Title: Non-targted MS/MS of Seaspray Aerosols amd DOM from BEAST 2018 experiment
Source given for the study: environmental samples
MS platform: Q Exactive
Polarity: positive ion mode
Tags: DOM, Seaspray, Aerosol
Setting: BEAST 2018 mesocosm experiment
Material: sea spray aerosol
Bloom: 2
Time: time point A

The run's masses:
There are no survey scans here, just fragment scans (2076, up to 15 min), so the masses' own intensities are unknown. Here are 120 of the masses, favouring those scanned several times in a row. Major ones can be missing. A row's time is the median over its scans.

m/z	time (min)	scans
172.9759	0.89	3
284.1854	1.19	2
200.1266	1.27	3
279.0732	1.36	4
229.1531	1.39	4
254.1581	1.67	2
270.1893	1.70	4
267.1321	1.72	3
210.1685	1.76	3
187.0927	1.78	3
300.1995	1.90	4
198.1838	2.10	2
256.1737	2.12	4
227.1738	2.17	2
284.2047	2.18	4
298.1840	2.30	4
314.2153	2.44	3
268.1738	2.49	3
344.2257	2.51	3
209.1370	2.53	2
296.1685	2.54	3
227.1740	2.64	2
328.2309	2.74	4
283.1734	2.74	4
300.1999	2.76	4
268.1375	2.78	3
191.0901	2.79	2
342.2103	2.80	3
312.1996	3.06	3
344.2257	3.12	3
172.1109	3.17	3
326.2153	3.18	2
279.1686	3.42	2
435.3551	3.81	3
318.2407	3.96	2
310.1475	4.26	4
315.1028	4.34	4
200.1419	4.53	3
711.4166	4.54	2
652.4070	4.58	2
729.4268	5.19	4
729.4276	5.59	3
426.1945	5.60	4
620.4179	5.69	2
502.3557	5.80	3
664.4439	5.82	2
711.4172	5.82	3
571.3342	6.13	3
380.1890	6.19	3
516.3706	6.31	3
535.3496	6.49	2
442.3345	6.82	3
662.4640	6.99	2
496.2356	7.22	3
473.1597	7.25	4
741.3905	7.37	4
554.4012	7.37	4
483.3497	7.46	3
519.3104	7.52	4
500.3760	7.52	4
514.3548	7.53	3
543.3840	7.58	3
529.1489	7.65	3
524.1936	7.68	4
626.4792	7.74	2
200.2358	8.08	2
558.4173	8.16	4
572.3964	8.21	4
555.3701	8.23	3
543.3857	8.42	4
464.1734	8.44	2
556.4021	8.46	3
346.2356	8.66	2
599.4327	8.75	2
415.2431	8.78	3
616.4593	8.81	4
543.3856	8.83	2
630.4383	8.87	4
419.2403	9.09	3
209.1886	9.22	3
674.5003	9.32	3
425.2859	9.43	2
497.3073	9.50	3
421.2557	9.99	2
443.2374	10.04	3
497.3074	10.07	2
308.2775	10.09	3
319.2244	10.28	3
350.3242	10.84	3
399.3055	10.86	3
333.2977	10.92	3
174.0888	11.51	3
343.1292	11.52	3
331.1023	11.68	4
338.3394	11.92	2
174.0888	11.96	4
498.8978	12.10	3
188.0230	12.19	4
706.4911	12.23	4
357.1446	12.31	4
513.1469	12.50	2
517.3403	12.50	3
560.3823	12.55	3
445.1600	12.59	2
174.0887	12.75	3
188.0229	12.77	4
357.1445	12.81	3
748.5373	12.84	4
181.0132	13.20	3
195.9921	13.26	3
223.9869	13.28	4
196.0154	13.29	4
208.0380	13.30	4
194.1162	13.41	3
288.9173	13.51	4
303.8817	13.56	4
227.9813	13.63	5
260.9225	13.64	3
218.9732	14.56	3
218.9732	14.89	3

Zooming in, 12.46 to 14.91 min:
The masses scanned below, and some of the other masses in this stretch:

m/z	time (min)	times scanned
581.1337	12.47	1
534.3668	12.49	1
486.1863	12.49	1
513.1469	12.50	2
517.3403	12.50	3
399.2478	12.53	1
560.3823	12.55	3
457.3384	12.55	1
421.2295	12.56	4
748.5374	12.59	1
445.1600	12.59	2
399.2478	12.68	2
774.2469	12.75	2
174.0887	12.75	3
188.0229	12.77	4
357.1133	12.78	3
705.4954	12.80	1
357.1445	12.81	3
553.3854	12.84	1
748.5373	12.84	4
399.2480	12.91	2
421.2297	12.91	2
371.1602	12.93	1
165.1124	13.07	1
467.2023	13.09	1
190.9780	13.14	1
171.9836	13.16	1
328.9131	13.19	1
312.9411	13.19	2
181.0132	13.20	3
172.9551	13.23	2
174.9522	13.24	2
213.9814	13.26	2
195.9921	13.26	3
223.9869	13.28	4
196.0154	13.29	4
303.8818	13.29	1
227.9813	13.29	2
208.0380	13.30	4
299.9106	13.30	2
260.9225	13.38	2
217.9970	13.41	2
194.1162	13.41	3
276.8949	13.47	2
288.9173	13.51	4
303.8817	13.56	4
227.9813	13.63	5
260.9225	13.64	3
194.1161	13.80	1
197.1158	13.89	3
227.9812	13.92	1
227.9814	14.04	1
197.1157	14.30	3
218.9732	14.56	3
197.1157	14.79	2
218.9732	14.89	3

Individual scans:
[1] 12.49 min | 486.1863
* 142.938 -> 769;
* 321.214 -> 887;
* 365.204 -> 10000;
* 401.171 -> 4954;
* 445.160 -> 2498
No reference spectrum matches. Formula candidates: C21H32N3O8S+, score 0.10.

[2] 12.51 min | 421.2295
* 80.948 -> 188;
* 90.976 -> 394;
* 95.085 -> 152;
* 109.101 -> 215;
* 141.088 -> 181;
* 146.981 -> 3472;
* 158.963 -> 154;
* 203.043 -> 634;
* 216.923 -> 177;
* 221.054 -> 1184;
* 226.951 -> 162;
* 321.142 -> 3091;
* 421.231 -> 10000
Ion C18H39NaO7P+, likely [M+Na]+ of C18H39O7P; structure open. Estimated probability 0.97.
Annotated peaks: 95.085: C7H11+; 109.101: C8H13+; 141.088: C6H14NaO2+; 146.981: C2H5NaO4P+; 203.043: C6H13NaO4P+; 221.054: C6H15NaO5P+; 321.142: C12H27NaO6P+; 421.231: precursor
Candidates for C18H39O7P [M+Na]+, with the chance of each: Tri(butoxyethyl)phosphate, CCCCOCCOP(=O)(OCCOCCCC)OCCOCCCC, p=0.17; something else, p=0.83

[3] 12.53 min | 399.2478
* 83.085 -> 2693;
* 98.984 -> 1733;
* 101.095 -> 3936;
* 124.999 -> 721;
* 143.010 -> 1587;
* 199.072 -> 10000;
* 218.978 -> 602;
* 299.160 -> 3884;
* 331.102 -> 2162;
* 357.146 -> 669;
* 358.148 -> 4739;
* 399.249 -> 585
[M+H]+ of C18H39O7P: Tri(butoxyethyl)phosphate, CCCCOCCOP(=O)(OCCOCCCC)OCCOCCCC. Estimated probability 0.92. Class: Organic phosphoric acids and derivatives.
Annotated peaks: 83.085: C6H11+; 98.984: H4O4P+; 101.095: C6H13O+ (*CCOCCCC); 124.999: C2H6O4P+; 143.010: C2H8O5P+; 199.072: C6H16O5P+; 299.160: C12H28O6P+ (*OP(=O)(OCCOCCCC)OCCOCCCC); 399.249: precursor
Candidates for C18H39O7P [M+H]+, with the chance of each: Tri(butoxyethyl)phosphate, CCCCOCCOP(=O)(OCCOCCCC)OCCOCCCC, p=0.92; something else, p=0.08

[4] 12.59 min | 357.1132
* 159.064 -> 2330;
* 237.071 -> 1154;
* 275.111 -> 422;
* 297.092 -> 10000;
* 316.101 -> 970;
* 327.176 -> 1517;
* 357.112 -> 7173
Ion C14H22NaO9+, likely [M+Na]+ of C14H22O9; structure open. Estimated probability 0.99.
Annotated peaks: 159.064: C7H11O4+; 237.071: C10H14NaO5+; 275.111: C12H19O7+; 297.092: C12H18NaO7+; 357.112: precursor
Candidates for C14H22O9 [M+Na]+, with the chance of each: [2-acetyloxy-3-(2,3-diacetyloxypropoxy)propyl] acetate, CC(=O)OCC(COCC(COC(C)=O)OC(C)=O)OC(C)=O, p=0.37; CC(=O)OCC(COC(C)=O)OC(COC(C)=O)COC(C)=O, p=0.12; CC(=O)OCC(COC(C)=O)OCC(COC(C)=O)OC(C)=O, p=0.09; CC(=O)OC(OC(C)=O)C(C)OC(C)C(OC(C)=O)OC(C)=O, p=0.03; something else, p=0.39

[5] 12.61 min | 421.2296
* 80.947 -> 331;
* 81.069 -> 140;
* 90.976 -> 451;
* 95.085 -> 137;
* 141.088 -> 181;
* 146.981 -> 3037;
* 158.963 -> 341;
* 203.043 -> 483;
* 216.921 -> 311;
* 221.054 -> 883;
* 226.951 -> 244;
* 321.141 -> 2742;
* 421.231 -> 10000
Ion C18H39NaO7P+, likely [M+Na]+ of C18H39O7P; structure open. Estimated probability 0.97. Class: Organic phosphoric acids and derivatives.
Annotated peaks: 81.069: C6H9+; 95.085: C7H11+; 141.088: C6H14NaO2+; 146.981: C2H5NaO4P+; 203.043: C6H13NaO4P+; 221.054: C6H15NaO5P+; 321.141: C12H27NaO6P+; 421.231: precursor
Candidates for C18H39O7P [M+Na]+, with the chance of each: Tri(butoxyethyl)phosphate, CCCCOCCOP(=O)(OCCOCCCC)OCCOCCCC, p=0.17; something else, p=0.83

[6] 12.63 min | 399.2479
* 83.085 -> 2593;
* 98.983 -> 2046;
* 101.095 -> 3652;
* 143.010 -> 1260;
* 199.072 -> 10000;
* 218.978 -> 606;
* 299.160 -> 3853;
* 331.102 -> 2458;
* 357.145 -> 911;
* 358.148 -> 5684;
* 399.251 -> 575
[M+H]+ of C18H39O7P: Tri(butoxyethyl)phosphate, CCCCOCCOP(=O)(OCCOCCCC)OCCOCCCC. Estimated probability 0.91. Class: Organic phosphoric acids and derivatives.
Annotated peaks: 83.085: C6H11+; 98.983: H4O4P+; 101.095: C6H13O+ (*CCOCCCC); 143.010: C2H8O5P+; 199.072: C6H16O5P+; 299.160: C12H28O6P+ (*OP(=O)(OCCOCCCC)OCCOCCCC); 399.251: precursor
Candidates for C18H39O7P [M+H]+, with the chance of each: Tri(butoxyethyl)phosphate, CCCCOCCOP(=O)(OCCOCCCC)OCCOCCCC, p=0.91; something else, p=0.09

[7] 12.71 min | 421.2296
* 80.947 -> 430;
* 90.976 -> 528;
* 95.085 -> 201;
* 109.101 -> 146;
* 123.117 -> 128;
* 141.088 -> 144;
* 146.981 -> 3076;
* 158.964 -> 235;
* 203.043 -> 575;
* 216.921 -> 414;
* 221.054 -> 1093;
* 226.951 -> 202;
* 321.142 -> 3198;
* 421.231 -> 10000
Ion C18H39NaO7P+, likely [M+Na]+ of C18H39O7P; structure open. Estimated probability 0.97. Class: Organic phosphoric acids and derivatives.
Annotated peaks: 95.085: C7H11+; 109.101: C8H13+; 123.117: C9H15+; 141.088: C6H14NaO2+; 146.981: C2H5NaO4P+; 203.043: C6H13NaO4P+; 221.054: C6H15NaO5P+; 321.142: C12H27NaO6P+; 421.231: precursor
Candidates for C18H39O7P [M+Na]+, with the chance of each: Tri(butoxyethyl)phosphate, CCCCOCCOP(=O)(OCCOCCCC)OCCOCCCC, p=0.17; something else, p=0.83

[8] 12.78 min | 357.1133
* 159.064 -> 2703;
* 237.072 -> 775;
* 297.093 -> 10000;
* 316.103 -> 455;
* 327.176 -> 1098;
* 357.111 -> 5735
Ion C14H22NaO9+, likely [M+Na]+ of C14H22O9; structure open. Estimated probability 0.99.
Annotated peaks: 159.064: C7H11O4+; 237.072: C10H14NaO5+; 297.093: C12H18NaO7+; 357.111: precursor
Candidates for C14H22O9 [M+Na]+, with the chance of each: [2-acetyloxy-3-(2,3-diacetyloxypropoxy)propyl] acetate, CC(=O)OCC(COCC(COC(C)=O)OC(C)=O)OC(C)=O, p=0.37; CC(=O)OCC(COC(C)=O)OC(COC(C)=O)COC(C)=O, p=0.12; CC(=O)OCC(COC(C)=O)OCC(COC(C)=O)OC(C)=O, p=0.09; CC(=O)OC(OC(C)=O)C(C)OC(C)C(OC(C)=O)OC(C)=O, p=0.03; something else, p=0.39

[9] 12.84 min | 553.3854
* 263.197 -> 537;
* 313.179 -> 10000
Tentative composition C30H58NaO5S+. Estimated probability 0.65.
Annotated peaks: 263.197: C15H28NaO2+; 313.179: C15H30NaO3S+
Candidates for C30H58O5S [M+Na]+, with the chance of each: Didodecyl 3,3'-sulphinylbispropionate, CCCCCCCCCCCCOC(=O)CC[S+]([O-])CCC(=O)OCCCCCCCCCCCC, p=0.29; something else, p=0.71

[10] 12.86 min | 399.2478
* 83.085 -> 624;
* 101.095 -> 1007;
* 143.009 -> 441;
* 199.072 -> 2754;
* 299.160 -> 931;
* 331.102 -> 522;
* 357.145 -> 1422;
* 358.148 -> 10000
Composition C18H40O7P+; not identified further. Some main peaks are unassigned, so the spectrum may be mixed.

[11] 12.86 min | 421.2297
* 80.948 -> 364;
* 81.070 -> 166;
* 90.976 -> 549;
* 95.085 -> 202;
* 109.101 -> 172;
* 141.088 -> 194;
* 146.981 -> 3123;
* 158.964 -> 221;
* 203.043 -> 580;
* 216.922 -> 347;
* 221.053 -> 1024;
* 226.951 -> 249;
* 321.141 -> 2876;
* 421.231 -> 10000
Ion C18H39NaO7P+, likely [M+Na]+ of C18H39O7P; structure open. Estimated probability 0.97. Class: Organic phosphoric acids and derivatives.
Annotated peaks: 81.070: C6H9+; 95.085: C7H11+; 109.101: C8H13+; 141.088: C6H14NaO2+; 146.981: C2H5NaO4P+; 203.043: C6H13NaO4P+; 221.053: C6H15NaO5P+; 321.141: C12H27NaO6P+; 421.231: precursor
Candidates for C18H39O7P [M+Na]+, with the chance of each: Tri(butoxyethyl)phosphate, CCCCOCCOP(=O)(OCCOCCCC)OCCOCCCC, p=0.17; something else, p=0.83

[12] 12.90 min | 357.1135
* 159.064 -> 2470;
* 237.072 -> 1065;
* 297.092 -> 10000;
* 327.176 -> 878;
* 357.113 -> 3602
Ion C14H22NaO9+, likely [M+Na]+ of C14H22O9; structure open. Estimated probability 0.99.
Annotated peaks: 159.064: C7H11O4+; 237.072: C10H14NaO5+; 297.092: C12H18NaO7+; 357.113: precursor
Candidates for C14H22O9 [M+Na]+, with the chance of each: [2-acetyloxy-3-(2,3-diacetyloxypropoxy)propyl] acetate, CC(=O)OCC(COCC(COC(C)=O)OC(C)=O)OC(C)=O, p=0.37; CC(=O)OCC(COC(C)=O)OC(COC(C)=O)COC(C)=O, p=0.12; CC(=O)OCC(COC(C)=O)OCC(COC(C)=O)OC(C)=O, p=0.09; CC(=O)OC(OC(C)=O)C(C)OC(C)C(OC(C)=O)OC(C)=O, p=0.03; something else, p=0.39

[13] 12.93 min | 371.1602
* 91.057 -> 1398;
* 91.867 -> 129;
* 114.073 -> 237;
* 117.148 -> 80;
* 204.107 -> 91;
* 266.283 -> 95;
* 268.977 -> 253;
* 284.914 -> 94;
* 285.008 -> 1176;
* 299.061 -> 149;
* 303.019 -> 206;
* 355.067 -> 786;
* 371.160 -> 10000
Reads as siloxane background ion. Estimated probability 0.95.

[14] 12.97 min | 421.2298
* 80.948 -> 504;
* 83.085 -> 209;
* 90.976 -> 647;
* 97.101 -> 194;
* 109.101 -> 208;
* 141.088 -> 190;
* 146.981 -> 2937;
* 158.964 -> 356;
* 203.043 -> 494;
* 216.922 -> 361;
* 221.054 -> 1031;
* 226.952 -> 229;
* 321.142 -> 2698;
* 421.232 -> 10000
Ion C18H39NaO7P+, likely [M+Na]+ of C18H39O7P; structure open. Estimated probability 0.96. Class: Organic phosphoric acids and derivatives.
Annotated peaks: 83.085: C6H11+; 97.101: C7H13+; 109.101: C8H13+; 141.088: C6H14NaO2+; 146.981: C2H5NaO4P+; 203.043: C6H13NaO4P+; 221.054: C6H15NaO5P+; 321.142: C12H27NaO6P+; 421.232: precursor
Candidates for C18H39O7P [M+Na]+, with the chance of each: Tri(butoxyethyl)phosphate, CCCCOCCOP(=O)(OCCOCCCC)OCCOCCCC, p=0.17; something else, p=0.83

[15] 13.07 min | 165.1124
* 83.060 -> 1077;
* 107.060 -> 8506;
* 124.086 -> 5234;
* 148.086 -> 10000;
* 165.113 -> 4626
Composition C8H13N4+; not identified further. Estimated probability 1.00.
Annotated peaks: 83.060: C4H7N2+; 107.060: C6H7N2+; 124.086: C6H10N3+; 148.086: C8H10N3+; 165.113: precursor

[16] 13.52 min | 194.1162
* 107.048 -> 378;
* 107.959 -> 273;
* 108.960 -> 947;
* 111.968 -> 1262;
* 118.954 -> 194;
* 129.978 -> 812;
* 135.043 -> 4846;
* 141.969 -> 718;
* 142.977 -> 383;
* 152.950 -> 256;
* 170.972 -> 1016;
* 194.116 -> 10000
Composition C11H16NO2+; not identified further. Estimated probability 0.96.
Annotated peaks: 107.048: C7H7O+; 135.043: C8H7O2+; 194.116: precursor
Candidates for C11H16NO2 [M]+, with the chance of each: (4-carboxyphenyl)methyl-trimethylazanium, C[N+](C)(C)Cc1ccc(C(=O)O)cc1, p=0.30; something else, p=0.70

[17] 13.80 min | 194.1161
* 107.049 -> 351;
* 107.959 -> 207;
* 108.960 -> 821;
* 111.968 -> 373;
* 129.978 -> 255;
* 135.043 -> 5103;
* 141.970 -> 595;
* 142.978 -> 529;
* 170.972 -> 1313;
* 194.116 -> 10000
Composition C11H16NO2+; not identified further. Estimated probability 0.96.
Annotated peaks: 107.049: C7H7O+; 135.043: C8H7O2+; 194.116: precursor
Candidates for C11H16NO2 [M]+, with the chance of each: (4-carboxyphenyl)methyl-trimethylazanium, C[N+](C)(C)Cc1ccc(C(=O)O)cc1, p=0.30; something else, p=0.70

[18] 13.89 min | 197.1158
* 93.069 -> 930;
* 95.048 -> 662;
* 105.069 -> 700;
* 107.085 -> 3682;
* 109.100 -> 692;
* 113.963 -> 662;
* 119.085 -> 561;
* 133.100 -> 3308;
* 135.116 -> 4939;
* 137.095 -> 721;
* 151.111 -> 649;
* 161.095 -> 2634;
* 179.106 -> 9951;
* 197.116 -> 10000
C11H16O3, seen as [M+H]+. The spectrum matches Loliolide, CC1(C)CC(O)CC2(C)OC(=O)C=C12 (MSI level 2).
Annotated peaks: 93.069: C7H9+; 95.048: C6H7O+; 105.069: C8H9+; 107.085: C8H11+; 109.100: C8H13+; 119.085: C9H11+; 133.100: C10H13+; 135.116: C10H15+; 137.095: C9H13O+; 151.111: C10H15O+; 161.095: C11H13O+; 179.106: C11H15O2+; 197.116: precursor

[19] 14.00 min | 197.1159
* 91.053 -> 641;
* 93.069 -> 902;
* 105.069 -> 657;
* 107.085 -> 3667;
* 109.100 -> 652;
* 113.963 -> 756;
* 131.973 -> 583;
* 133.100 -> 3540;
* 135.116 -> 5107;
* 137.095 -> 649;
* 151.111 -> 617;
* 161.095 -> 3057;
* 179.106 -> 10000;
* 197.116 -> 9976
[M+H]+ of Loliolide (C11H16O3); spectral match. CC1(C)CC(O)CC2(C)OC(=O)C=C12. Class: Organoheterocyclic compounds / Benzofurans.
Annotated peaks: 91.053: C7H7+; 93.069: C7H9+; 105.069: C8H9+; 107.085: C8H11+; 109.100: C8H13+; 133.100: C10H13+; 135.116: C10H15+; 137.095: C9H13O+; 151.111: C10H15O+; 161.095: C11H13O+; 179.106: C11H15O2+; 197.116: precursor

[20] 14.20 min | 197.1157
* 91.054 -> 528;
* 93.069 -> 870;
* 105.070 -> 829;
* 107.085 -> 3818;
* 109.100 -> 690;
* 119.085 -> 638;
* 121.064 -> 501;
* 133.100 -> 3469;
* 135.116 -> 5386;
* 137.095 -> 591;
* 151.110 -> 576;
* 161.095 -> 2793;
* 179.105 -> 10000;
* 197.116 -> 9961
[M+H]+ of Loliolide (C11H16O3); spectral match. CC1(C)CC(O)CC2(C)OC(=O)C=C12 Regioisomers cannot be ruled out by MS2. (Organoheterocyclic compounds > Benzofurans).
Annotated peaks: 91.054: C7H7+; 93.069: C7H9+; 105.070: C8H9+; 107.085: C8H11+; 109.100: C8H13+; 119.085: C9H11+; 121.064: C8H9O+; 133.100: C10H13+; 135.116: C10H15+; 137.095: C9H13O+; 151.110: C10H15O+; 161.095: C11H13O+; 179.105: C11H15O2+; 197.116: precursor

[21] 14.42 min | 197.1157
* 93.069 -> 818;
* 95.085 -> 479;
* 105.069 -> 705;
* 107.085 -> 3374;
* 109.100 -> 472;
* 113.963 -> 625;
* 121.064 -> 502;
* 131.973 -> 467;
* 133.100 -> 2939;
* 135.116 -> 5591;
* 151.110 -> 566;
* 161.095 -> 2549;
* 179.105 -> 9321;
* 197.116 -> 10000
Putatively Loliolide (C11H16O3, [M+H]+): CC1(C)CC(O)CC2(C)OC(=O)C=C12. Compound class: Organoheterocyclic compounds > Benzofurans.
Annotated peaks: 93.069: C7H9+; 95.085: C7H11+; 105.069: C8H9+; 107.085: C8H11+; 109.100: C8H13+; 121.064: C8H9O+; 133.100: C10H13+; 135.116: C10H15+; 151.110: C10H15O+; 161.095: C11H13O+; 179.105: C11H15O2+; 197.116: precursor

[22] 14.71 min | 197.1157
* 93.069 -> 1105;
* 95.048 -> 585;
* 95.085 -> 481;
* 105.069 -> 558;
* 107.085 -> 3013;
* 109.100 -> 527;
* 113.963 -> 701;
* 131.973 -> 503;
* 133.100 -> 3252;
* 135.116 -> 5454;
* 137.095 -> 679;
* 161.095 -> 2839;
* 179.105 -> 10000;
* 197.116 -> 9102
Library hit: Loliolide; C11H16O3; [M+H]+; CC1(C)CC(O)CC2(C)OC(=O)C=C12. Isomers are not excluded. Compound class: Organoheterocyclic compounds / Benzofurans.
Annotated peaks: 93.069: C7H9+; 95.048: C6H7O+; 95.085: C7H11+; 105.069: C8H9+; 107.085: C8H11+; 109.100: C8H13+; 133.100: C10H13+; 135.116: C10H15+; 137.095: C9H13O+; 161.095: C11H13O+; 179.105: C11H15O2+; 197.116: precursor

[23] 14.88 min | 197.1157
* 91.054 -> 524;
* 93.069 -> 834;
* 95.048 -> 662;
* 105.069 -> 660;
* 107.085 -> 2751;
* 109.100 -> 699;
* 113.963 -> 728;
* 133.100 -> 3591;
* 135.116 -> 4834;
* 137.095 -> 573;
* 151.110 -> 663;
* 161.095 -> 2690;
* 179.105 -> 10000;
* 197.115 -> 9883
Loliolide, C11H16O3, [M+H]+, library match (level 2). SMILES CC1(C)CC(O)CC2(C)OC(=O)C=C12. Class: Organoheterocyclic compounds / Benzofurans.
Annotated peaks: 91.054: C7H7+; 93.069: C7H9+; 95.048: C6H7O+; 105.069: C8H9+; 107.085: C8H11+; 109.100: C8H13+; 133.100: C10H13+; 135.116: C10H15+; 137.095: C9H13O+; 151.110: C10H15O+; 161.095: C11H13O+; 179.105: C11H15O2+; 197.115: precursor

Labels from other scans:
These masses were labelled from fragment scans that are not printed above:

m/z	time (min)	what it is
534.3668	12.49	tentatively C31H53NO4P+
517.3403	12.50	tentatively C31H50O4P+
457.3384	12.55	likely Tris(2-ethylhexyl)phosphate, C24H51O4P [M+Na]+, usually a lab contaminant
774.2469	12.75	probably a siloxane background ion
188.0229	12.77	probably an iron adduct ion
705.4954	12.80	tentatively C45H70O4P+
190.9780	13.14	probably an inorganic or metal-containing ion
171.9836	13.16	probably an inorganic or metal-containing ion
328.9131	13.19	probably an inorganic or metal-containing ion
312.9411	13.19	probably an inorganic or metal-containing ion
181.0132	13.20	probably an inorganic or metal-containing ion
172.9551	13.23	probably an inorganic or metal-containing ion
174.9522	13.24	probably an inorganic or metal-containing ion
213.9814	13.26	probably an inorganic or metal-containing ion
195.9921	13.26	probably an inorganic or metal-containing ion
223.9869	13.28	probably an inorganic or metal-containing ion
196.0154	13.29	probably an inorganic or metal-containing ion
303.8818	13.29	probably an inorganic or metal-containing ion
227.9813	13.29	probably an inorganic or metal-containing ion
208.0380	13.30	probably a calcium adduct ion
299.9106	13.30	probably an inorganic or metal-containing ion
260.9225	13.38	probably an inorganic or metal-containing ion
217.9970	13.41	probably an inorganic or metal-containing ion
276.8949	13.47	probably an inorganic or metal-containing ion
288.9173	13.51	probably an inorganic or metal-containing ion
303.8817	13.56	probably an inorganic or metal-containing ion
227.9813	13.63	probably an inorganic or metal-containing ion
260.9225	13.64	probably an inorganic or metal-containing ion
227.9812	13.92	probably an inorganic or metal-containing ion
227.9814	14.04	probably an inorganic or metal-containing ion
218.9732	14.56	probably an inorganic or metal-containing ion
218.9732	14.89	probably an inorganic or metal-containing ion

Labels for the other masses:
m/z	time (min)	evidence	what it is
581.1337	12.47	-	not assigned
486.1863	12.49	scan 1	not assigned
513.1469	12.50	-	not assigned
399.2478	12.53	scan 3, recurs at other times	Tri(butoxyethyl)phosphate, C18H39O7P [M+H]+, usually a lab contaminant (perhaps background, or a peak's tail)
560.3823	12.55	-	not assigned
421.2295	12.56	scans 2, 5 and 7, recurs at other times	probably C18H39O7P [M+Na]+ (perhaps background, or a peak's tail)
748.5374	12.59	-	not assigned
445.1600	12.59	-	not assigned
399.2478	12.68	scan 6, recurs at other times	Tri(butoxyethyl)phosphate, C18H39O7P [M+H]+, usually a lab contaminant (perhaps background, or a peak's tail)
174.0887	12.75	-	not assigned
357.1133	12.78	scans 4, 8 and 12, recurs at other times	probably C14H22O9 [M+Na]+ (perhaps background, or a peak's tail)
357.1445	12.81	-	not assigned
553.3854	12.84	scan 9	tentatively C30H58NaO5S+
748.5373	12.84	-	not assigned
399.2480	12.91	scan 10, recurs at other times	probably C18H40O7P+ (the spectrum may be mixed) (perhaps background, or a peak's tail)
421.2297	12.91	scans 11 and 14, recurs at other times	probably C18H39O7P [M+Na]+ (perhaps background, or a peak's tail)
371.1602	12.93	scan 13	probably a siloxane background ion
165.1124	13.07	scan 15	C8H13N4+
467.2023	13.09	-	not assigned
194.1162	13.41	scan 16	C11H16NO2+
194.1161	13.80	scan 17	C11H16NO2+
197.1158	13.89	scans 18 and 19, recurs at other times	putatively Loliolide, C11H16O3 [M+H]+ (perhaps background, or a peak's tail)
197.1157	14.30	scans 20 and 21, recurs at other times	putatively Loliolide, C11H16O3 [M+H]+ (perhaps background, or a peak's tail)
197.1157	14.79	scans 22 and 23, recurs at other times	putatively Loliolide, C11H16O3 [M+H]+ (perhaps background, or a peak's tail)